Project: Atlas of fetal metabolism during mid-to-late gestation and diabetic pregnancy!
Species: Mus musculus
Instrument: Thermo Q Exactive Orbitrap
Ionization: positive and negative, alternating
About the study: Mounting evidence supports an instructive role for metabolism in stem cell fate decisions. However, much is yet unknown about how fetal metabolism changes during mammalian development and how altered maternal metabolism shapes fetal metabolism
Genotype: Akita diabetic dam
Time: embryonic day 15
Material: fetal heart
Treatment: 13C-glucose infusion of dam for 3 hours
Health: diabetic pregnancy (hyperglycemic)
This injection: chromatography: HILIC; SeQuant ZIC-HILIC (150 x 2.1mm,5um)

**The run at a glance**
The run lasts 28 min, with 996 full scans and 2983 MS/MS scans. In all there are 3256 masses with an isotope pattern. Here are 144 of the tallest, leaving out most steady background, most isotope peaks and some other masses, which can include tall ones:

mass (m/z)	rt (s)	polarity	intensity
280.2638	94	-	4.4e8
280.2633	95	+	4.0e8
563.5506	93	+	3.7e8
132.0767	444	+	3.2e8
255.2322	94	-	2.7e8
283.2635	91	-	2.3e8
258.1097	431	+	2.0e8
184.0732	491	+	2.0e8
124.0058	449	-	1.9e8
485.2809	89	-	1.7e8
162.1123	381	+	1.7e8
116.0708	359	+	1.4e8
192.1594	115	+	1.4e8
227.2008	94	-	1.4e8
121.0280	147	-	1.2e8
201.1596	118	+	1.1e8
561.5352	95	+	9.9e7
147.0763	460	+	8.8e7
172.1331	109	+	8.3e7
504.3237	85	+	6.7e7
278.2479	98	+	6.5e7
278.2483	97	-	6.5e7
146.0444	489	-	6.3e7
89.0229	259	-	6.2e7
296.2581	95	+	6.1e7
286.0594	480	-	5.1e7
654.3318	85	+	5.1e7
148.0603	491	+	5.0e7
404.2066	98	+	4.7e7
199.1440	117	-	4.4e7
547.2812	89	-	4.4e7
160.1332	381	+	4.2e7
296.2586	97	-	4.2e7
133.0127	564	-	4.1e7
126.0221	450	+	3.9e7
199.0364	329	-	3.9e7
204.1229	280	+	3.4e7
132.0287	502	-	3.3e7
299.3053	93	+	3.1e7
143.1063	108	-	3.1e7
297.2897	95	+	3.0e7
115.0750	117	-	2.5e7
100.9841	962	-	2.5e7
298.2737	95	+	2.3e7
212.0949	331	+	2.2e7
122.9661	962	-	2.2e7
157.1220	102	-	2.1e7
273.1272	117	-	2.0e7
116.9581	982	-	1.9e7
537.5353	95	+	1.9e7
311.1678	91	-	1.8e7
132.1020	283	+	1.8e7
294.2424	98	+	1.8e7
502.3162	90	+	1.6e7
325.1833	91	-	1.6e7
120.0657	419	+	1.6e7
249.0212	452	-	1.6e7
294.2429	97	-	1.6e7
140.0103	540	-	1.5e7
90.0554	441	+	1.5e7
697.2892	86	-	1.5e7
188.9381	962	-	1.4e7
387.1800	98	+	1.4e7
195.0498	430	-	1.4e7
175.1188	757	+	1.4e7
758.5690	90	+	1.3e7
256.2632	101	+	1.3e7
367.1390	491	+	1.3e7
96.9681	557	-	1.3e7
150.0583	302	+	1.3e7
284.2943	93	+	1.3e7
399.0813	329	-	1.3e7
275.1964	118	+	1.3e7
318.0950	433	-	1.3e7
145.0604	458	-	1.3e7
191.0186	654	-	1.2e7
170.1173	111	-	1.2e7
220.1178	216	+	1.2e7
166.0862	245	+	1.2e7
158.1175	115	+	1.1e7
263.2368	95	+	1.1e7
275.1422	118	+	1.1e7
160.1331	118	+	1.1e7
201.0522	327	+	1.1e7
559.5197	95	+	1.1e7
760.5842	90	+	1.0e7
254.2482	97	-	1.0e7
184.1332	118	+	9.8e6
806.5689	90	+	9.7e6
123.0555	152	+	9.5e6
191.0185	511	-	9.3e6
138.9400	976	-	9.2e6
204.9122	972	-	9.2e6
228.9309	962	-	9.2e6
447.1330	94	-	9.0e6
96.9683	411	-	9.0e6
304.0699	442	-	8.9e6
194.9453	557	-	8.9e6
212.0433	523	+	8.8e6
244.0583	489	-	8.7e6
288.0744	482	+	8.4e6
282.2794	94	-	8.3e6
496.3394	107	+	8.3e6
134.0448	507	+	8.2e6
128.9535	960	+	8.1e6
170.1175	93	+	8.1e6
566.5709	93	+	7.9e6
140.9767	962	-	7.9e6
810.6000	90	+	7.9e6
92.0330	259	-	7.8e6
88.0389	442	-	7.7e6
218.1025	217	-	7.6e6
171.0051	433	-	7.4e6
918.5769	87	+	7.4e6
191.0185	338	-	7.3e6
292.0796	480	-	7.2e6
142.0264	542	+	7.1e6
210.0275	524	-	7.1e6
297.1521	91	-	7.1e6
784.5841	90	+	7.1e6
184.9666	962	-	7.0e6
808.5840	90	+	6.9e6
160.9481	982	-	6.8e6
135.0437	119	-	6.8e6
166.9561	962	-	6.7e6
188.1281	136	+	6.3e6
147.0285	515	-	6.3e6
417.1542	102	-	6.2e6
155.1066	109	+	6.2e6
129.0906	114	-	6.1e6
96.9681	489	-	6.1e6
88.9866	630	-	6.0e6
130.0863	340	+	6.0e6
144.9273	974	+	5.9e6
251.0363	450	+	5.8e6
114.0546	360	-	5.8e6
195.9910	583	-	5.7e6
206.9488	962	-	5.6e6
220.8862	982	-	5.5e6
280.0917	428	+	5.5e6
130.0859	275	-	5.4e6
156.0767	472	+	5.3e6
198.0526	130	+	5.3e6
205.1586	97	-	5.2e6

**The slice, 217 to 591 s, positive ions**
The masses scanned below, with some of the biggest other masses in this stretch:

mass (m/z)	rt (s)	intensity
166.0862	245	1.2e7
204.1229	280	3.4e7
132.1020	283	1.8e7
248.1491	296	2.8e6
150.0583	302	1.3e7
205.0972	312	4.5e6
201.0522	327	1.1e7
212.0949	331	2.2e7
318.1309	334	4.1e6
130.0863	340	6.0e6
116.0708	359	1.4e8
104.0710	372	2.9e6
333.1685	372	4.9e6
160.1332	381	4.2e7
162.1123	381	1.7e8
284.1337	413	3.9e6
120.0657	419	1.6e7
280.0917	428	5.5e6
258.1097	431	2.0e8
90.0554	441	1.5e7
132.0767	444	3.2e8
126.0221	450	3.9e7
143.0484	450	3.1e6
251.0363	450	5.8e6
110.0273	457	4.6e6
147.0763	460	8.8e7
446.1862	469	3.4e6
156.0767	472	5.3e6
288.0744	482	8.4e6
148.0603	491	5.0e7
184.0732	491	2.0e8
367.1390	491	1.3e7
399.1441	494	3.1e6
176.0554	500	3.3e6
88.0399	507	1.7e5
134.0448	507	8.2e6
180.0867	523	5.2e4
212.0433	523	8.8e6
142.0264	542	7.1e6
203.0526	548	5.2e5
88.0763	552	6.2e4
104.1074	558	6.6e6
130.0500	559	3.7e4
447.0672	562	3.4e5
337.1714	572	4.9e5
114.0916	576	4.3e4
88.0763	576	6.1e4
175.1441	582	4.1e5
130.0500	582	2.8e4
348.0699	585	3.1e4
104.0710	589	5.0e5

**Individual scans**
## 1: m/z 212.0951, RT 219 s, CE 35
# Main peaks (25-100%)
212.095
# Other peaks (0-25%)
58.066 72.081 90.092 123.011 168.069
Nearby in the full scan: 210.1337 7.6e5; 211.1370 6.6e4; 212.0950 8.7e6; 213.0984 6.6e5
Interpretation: The ion is C7H18NO4S+. Likely class: Organic sulfonic acids and derivatives.
Peak assignments:
  58.066 = C3H8N+ (loss of C4H10O4S)
  72.081 = C4H10N+ (loss of C3H8O4S)
  90.092 = C4H12NO+ (loss of C3H6O3S)
  123.011 = C3H7O3S+ (loss of C4H11NO)
  168.069 = C5H14NO3S+ (loss of C2H4O)
  212.095 = C7H18NO4S+ precursor

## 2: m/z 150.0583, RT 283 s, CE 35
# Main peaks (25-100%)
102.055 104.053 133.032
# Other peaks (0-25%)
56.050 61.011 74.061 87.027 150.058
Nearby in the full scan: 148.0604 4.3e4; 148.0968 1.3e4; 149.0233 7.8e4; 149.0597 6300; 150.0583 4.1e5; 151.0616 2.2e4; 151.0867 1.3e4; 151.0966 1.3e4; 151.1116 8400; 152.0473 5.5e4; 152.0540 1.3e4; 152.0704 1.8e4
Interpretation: Level 2: Methionine | C5H11NO2S | [M+H]+ | CSCCC(N)C(=O)O. (Carboxylic acids and derivatives).
Peak assignments:
  56.050 = C3H6N+ (loss of C2H6O2S)
  61.011 = C2H5S+ (loss of C3H7NO2)
  74.061 = C3H8NO+ (loss of C2H4OS)
  87.027 = C4H7S+ (loss of CH5NO2)
  102.055 = C4H8NO2+ (loss of CH4S)
  104.053 = C4H10NS+ (loss of CH2O2)
  133.032 = C5H9O2S+ (loss of NH3)
  150.058 = C5H12NO2S+ precursor

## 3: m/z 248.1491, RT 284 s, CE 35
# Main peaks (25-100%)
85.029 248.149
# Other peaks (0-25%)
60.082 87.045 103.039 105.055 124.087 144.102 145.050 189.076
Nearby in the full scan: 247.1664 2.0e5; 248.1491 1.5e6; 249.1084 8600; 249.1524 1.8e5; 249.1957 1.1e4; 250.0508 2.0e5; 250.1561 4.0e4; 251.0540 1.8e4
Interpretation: C11H21NO5, seen as [M+H]+: CAR 4:0;O. The places of the oxygens and of any double bond are not determined. Belongs to acylcarnitine.
Peak assignments:
  60.082 = C3H10N+ (loss of C8H12O5)
  85.029 = C4H5O2+ (loss of C7H17NO3)
  103.039 = C4H7O3+ (loss of C7H15NO2)
  144.102 = C7H14NO2+ (loss of C4H8O3)
  189.076 = C8H13O5+ (loss of C3H9N)
  248.149 = C11H22NO5+ precursor

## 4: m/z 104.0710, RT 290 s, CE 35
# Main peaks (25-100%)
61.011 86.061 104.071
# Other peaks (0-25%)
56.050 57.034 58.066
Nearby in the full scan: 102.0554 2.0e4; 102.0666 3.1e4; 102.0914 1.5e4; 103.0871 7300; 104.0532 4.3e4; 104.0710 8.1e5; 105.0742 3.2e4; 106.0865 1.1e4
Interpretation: Likely formula C4H9NO2 ([M+H]+, ion C4H10NO2+).
Peak assignments:
  56.050 = C3H6N+ (loss of CH4O2)
  57.034 = C3H5O+ (loss of CH5NO)
  58.066 = C3H8N+ (loss of CH2O2)
  86.061 = C4H8NO+ (loss of H2O)
  104.071 = C4H10NO2+ precursor
Candidates for C4H9NO2 [M+H]+, with the chance of each:
  3-aminoisobutanoic acid, CC(CN)C(=O)O, p=0.30
  other, p=0.70

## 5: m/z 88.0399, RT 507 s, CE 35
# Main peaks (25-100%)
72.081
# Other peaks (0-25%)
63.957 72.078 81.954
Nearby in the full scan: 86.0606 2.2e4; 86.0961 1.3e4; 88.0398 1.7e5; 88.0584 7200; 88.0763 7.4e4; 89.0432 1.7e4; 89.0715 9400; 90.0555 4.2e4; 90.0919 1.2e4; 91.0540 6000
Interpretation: Ion formula probably C3H6NO2+. Possibly formed in the source. Much of the strong signal is not assigned to this ion.

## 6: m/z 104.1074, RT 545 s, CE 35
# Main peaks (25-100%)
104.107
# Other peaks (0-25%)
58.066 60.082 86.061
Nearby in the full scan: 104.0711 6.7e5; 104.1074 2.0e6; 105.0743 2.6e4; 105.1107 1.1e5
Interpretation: [M]+ of C5H14NO, probably Choline, C[N+](C)(C)CCO.
Peak assignments:
  58.066 = C3H8N+ dimethyliminium
  60.082 = C3H10N+ protonated trimethylamine
  104.107 = C5H14NO+ precursor
Candidates for C5H14NO [M]+, with the chance of each:
  Choline, C[N+](C)(C)CCO, p=0.89
  other, p=0.11

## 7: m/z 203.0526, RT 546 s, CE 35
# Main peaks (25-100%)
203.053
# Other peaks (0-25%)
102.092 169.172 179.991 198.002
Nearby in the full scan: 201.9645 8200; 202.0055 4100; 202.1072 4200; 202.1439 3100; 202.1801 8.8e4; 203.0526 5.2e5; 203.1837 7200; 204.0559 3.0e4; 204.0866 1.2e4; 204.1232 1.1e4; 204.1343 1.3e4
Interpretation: Ion formula probably C6H12NaO6+. This ion alone may not settle the call.

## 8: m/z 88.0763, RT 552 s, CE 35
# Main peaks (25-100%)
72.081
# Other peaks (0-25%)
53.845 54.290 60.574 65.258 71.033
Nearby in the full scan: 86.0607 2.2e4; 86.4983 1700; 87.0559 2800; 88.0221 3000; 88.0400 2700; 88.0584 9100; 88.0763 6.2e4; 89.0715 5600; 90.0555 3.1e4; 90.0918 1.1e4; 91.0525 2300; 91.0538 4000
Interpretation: Ion formula probably C4H10NO+.

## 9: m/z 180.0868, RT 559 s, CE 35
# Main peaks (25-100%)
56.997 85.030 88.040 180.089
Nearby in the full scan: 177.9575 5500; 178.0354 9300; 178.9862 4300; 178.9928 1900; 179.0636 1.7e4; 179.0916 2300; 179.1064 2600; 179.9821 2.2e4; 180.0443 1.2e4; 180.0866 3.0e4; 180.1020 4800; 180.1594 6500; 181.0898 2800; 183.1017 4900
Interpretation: Ion formula probably C6H14NO5+. The spectrum may be mixed.
Peak assignments:
  56.997 = C2HO2+
  85.030 = C4H5O2+
  88.040 = C3H6NO2+ (loss of C3H8O3)
  180.089 = C6H14NO5+ precursor
Candidates for C6H13NO5 [M+H]+, with the chance of each:
  2-amino-6-(hydroxymethyl)oxane-3,4,5-triol, NC1OC(CO)C(O)C(O)C1O, p=0.31
  other, p=0.69

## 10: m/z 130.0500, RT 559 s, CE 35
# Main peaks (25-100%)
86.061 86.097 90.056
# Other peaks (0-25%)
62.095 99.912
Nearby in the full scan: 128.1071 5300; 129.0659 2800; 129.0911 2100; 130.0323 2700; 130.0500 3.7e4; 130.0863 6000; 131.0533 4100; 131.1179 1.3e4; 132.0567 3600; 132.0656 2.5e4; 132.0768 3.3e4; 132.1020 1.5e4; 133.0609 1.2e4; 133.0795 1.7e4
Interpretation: Ion formula probably C5H8NO3+. This scan alone may not settle the call.
Peak assignments:
  86.061 = C4H8NO+ (loss of CO2)

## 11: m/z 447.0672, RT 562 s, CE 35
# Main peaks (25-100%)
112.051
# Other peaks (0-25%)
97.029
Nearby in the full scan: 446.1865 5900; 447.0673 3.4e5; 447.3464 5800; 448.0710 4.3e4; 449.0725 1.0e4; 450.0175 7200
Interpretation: Likely Cdp-ethanolamine, NCCOP(=O)(O)OP(=O)(O)OCC1OC(n2ccc(N)nc2=O)C(O)C1O or a close isomer (C11H20N4O11P2, [M+H]+). Likely class: Pyrimidine nucleotides.
Peak assignments:
  97.029 = C5H5O2+
  112.051 = C4H6N3O+
Candidates for C11H20N4O11P2 [M+H]+, with the chance of each:
  Cdp-ethanolamine, NCCOP(=O)(O)OP(=O)(O)OCC1OC(n2ccc(N)nc2=O)C(O)C1O, p=0.50
  NCCOP(=O)(OCC1OC(n2ccc(N)nc2=O)C(O)C1O)OP(=O)(O)O, p=0.04
  other, p=0.46

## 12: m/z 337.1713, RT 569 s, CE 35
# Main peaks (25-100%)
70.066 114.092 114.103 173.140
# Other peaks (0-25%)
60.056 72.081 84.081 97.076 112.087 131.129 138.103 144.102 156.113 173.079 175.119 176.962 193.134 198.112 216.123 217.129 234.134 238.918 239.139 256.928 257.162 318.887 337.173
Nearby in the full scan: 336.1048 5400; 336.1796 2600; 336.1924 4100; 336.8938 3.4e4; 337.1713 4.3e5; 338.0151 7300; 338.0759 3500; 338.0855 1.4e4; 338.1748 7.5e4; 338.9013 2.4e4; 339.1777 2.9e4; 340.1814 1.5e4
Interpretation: Ion formula probably C12H25N4O7+.
Peak assignments:
  70.066 = C4H8N+
  72.081 = C4H10N+
  112.087 = C5H10N3+
  114.092 = C6H12NO+
  114.103 = C5H12N3+
  131.129 = C5H15N4+
  138.103 = C7H12N3+ (loss of C5H13NO7)
  156.113 = C7H14N3O+ (loss of C5H11NO6)
  173.140 = C7H17N4O+ (loss of C5H8O6)
  198.112 = C10H16NO3+ (loss of C2H9N3O4)
  216.123 = C10H18NO4+ (loss of C2H7N3O3)
  217.129 = C8H17N4O3+ (loss of C4H8O4)
  257.162 = C11H21N4O3+ (loss of CH4O4)
  337.173 = C12H25N4O7+ precursor

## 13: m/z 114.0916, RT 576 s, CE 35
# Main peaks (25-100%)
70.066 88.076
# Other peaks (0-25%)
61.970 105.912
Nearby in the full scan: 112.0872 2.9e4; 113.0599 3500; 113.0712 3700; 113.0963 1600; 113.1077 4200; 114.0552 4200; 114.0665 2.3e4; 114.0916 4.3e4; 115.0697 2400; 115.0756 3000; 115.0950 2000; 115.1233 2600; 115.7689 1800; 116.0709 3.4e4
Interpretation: Likely formula C6H11NO ([M+H]+, ion C6H12NO+).
Peak assignments:
  70.066 = C4H8N+ (loss of C2H4O)
  88.076 = C4H10NO+ (loss of C2H2)
Candidates for C6H11NO [M+H]+, with the chance of each:
  2,4,5-trimethyl-2,5-dihydro-1,3-oxazole, CC1=NC(C)OC1C, p=0.14
  other, p=0.86

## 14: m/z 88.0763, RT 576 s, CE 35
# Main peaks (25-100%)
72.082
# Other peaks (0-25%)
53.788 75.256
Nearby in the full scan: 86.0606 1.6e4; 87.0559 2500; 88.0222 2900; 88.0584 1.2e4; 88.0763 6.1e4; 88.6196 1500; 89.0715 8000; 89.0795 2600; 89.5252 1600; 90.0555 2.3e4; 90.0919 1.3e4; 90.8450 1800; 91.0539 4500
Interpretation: The ion is C4H10NO+. This scan alone may not settle the call.

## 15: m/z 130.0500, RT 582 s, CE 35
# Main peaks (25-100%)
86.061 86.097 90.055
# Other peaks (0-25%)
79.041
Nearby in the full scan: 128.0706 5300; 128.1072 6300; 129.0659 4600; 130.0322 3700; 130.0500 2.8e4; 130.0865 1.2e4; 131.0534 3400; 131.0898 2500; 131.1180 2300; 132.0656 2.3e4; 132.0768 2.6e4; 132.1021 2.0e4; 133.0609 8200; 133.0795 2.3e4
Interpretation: The ion is C5H8NO3+. This scan alone may not settle the call.

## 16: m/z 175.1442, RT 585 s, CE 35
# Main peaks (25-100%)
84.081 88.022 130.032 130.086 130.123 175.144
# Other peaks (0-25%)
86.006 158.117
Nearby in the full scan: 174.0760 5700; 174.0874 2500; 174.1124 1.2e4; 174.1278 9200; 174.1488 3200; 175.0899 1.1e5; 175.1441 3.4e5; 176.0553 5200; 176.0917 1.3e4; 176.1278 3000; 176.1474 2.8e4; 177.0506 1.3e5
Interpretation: Likely formula C8H18N2O2 ([M+H]+, ion C8H19N2O2+). Likely class: Carboxylic acids and derivatives.
Peak assignments:
  84.081 = C5H10N+ (loss of C3H9NO2)
  130.086 = C6H12NO2+ (loss of C2H7N)
  130.123 = C7H16NO+ (loss of CH3NO)
  175.144 = C8H19N2O2+ precursor
Candidates for C8H18N2O2 [M+H]+, with the chance of each:
  N6,N6-Dimethyllysine, CN(C)CCCCC(N)C(=O)O, p=0.37
  2-amino-6-(ethylamino)hexanoic acid, CCNCCCCC(N)C(=O)O, p=0.05
  other, p=0.58

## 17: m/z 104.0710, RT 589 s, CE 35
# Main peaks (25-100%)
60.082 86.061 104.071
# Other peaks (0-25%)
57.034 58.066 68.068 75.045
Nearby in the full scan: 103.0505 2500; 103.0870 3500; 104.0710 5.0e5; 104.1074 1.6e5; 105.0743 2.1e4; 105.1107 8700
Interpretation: [M+H]+ of C4H9NO2, probably 3-aminoisobutanoic acid, CC(CN)C(=O)O.
Peak assignments:
  57.034 = C3H5O+ (loss of CH5NO)
  58.066 = C3H8N+ (loss of CH2O2)
  60.082 = C3H10N+ (loss of CO2)
  75.045 = C3H7O2+ (loss of CH3N)
  86.061 = C4H8NO+ (loss of H2O)
  104.071 = C4H10NO2+ precursor
Candidates for C4H9NO2 [M+H]+, with the chance of each:
  3-aminoisobutanoic acid, CC(CN)C(=O)O, p=0.73
  other, p=0.27

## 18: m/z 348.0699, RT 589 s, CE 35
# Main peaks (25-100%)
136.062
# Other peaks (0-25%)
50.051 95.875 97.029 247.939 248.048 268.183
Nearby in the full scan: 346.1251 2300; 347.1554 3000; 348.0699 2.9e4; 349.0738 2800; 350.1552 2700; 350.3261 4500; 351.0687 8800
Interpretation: Tentatively adenosine 5'-monophosphate, Nc1ncnc2c1ncn2C1OC(COP(=O)(O)O)C(O)C1O (C10H14N5O7P, [M+H]+).
Peak assignments:
  97.029 = C5H5O2+
Candidates for C10H14N5O7P [M+H]+, with the chance of each:
  adenosine 5'-monophosphate, Nc1ncnc2c1ncn2C1OC(COP(=O)(O)O)C(O)C1O, p=0.55
  2'-Adenylic acid, Nc1ncnc2c1ncn2C1OC(CO)C(O)C1OP(=O)(O)O, p=0.08
  N=c1ncn(C2OC(COP(=O)(O)O)C(O)C2O)c2nc[nH]c12, p=0.04
  other, p=0.33

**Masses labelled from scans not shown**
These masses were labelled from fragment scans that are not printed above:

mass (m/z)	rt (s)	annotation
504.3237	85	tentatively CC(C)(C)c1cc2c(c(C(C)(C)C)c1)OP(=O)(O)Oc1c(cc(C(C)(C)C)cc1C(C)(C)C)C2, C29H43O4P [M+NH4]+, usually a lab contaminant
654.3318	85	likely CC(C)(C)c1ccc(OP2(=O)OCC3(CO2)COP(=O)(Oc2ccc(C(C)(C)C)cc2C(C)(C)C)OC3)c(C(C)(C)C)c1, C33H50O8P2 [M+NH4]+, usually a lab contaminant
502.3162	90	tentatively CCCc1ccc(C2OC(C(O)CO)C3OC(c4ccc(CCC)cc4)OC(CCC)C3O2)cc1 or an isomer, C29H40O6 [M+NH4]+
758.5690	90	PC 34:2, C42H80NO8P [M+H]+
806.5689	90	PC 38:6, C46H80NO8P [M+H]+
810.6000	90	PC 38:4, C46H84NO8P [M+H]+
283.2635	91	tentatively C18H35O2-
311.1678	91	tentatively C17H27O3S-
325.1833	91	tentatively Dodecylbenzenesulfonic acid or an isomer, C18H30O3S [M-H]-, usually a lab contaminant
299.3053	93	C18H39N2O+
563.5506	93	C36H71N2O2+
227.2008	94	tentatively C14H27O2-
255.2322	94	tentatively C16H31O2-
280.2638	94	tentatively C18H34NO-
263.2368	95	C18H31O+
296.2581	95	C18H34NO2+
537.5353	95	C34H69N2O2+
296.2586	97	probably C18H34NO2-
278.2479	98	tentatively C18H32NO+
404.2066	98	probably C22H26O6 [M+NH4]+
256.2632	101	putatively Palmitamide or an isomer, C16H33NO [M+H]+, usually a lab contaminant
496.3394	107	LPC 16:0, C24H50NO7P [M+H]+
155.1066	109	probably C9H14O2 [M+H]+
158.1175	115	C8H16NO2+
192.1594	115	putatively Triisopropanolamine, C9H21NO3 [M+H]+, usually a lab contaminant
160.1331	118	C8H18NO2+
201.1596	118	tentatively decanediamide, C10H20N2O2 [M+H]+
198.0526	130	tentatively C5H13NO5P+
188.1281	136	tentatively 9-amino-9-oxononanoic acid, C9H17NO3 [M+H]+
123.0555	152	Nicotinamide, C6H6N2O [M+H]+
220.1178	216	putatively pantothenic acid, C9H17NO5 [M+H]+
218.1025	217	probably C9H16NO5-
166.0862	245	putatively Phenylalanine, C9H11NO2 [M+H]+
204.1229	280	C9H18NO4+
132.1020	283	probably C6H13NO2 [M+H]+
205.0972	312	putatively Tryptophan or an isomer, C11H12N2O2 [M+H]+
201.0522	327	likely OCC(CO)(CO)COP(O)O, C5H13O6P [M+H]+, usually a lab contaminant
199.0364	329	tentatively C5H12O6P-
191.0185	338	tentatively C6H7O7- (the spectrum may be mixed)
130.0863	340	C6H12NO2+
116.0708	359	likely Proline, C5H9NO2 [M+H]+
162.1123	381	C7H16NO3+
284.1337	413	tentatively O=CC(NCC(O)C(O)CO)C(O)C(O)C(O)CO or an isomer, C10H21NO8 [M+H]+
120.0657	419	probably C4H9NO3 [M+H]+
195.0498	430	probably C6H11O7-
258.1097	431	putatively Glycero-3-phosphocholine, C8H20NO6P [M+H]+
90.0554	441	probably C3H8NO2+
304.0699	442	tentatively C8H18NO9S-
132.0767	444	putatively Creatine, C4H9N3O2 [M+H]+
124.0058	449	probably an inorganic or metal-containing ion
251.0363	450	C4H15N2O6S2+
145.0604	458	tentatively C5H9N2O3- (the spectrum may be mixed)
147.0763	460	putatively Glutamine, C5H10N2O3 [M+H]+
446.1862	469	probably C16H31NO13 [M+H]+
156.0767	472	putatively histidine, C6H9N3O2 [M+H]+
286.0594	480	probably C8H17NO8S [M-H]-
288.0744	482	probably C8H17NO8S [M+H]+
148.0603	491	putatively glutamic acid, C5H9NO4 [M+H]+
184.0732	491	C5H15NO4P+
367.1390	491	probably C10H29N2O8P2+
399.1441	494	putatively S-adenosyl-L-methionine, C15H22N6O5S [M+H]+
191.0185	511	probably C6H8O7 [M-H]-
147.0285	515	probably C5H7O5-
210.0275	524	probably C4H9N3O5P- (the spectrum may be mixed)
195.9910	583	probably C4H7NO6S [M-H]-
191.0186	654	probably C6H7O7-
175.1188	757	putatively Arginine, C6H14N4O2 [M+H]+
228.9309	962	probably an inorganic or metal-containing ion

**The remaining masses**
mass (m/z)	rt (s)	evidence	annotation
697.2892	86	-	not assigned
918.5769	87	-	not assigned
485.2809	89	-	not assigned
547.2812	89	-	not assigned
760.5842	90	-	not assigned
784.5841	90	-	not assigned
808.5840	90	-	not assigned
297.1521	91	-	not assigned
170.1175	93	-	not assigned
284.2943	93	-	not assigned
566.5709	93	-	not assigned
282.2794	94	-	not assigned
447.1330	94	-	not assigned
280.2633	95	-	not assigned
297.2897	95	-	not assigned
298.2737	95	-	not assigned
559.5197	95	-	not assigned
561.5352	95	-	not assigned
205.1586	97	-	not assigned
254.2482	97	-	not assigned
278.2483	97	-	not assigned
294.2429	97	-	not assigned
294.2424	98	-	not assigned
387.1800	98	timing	probably [M+H]+ of the molecule that gives 404.2066 (C22H26O6)
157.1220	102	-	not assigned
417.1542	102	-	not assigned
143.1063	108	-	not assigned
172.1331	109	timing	probably [M+NH4]+ of the molecule that gives 155.1066 (C9H14O2)
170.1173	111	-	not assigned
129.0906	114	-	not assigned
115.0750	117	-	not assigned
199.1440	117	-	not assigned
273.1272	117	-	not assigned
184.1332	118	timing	probably [M+H-NH3]+ of the molecule that gives 201.1596 (tentatively decanediamide)
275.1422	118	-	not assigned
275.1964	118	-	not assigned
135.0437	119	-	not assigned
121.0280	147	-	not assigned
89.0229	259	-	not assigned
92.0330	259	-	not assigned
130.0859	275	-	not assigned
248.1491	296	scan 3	putatively CAR 4:0;O, C11H21NO5 [M+H]+
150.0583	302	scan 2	putatively Methionine, C5H11NO2S [M+H]+
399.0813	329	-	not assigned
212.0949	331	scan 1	C7H18NO4S+
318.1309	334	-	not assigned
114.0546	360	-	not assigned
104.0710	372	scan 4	probably C4H9NO2 [M+H]+
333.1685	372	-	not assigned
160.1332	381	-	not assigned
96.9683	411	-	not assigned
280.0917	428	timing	probably [M+Na]+ of the molecule that gives 258.1097 (putatively Glycero-3-phosphocholine)
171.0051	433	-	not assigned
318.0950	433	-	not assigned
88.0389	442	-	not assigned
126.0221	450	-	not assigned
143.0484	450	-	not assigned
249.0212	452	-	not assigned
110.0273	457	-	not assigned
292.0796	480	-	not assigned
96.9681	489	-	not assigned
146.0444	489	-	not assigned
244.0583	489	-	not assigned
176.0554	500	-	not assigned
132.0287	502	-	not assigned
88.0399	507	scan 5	tentatively C3H6NO2+ (the spectrum may be mixed)
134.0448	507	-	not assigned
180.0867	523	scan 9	tentatively C6H14NO5+ (the spectrum may be mixed)
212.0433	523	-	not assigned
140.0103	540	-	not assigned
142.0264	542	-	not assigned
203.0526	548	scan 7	tentatively C6H12NaO6+
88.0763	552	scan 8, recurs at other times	tentatively C4H10NO+ (perhaps background, or a peak's tail)
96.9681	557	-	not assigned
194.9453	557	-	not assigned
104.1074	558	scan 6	likely Choline, C5H14NO [M]+
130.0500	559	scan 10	tentatively C5H8NO3+
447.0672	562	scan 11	likely Cdp-ethanolamine or an isomer, C11H20N4O11P2 [M+H]+
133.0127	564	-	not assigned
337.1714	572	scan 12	tentatively C12H25N4O7+
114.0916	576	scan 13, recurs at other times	probably C6H11NO [M+H]+ (perhaps background, or a peak's tail)
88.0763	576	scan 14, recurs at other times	probably C4H10NO+ (perhaps background, or a peak's tail)
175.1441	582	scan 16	probably C8H18N2O2 [M+H]+
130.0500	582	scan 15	probably C5H8NO3+
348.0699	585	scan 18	tentatively adenosine 5'-monophosphate, C10H14N5O7P [M+H]+
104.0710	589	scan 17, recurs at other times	likely 3-aminoisobutanoic acid, C4H9NO2 [M+H]+ (perhaps background, or a peak's tail)
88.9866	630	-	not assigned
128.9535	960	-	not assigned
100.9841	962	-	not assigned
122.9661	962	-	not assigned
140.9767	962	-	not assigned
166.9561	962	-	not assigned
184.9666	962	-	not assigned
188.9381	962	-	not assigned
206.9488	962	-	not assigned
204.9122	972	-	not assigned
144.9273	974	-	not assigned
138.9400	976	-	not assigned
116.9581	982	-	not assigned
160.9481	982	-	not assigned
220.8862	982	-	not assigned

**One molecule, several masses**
- At 98 s, 2 masses probably come from one molecule, C22H26O6: 404.2066 [M+NH4]+ and 387.1800 [M+H]+.
- At 109 s, 2 masses probably come from one molecule, C9H14O2: 155.1066 [M+H]+ and 172.1331 [M+NH4]+.
- At 118 s, 2 masses probably come from one molecule, tentatively decanediamide (C10H20N2O2): 201.1596 [M+H]+ and 184.1332 [M+H-NH3]+.
- At 431 s, 2 masses probably come from one molecule, putatively Glycero-3-phosphocholine (C8H20NO6P): 258.1097 [M+H]+ and 280.0917 [M+Na]+.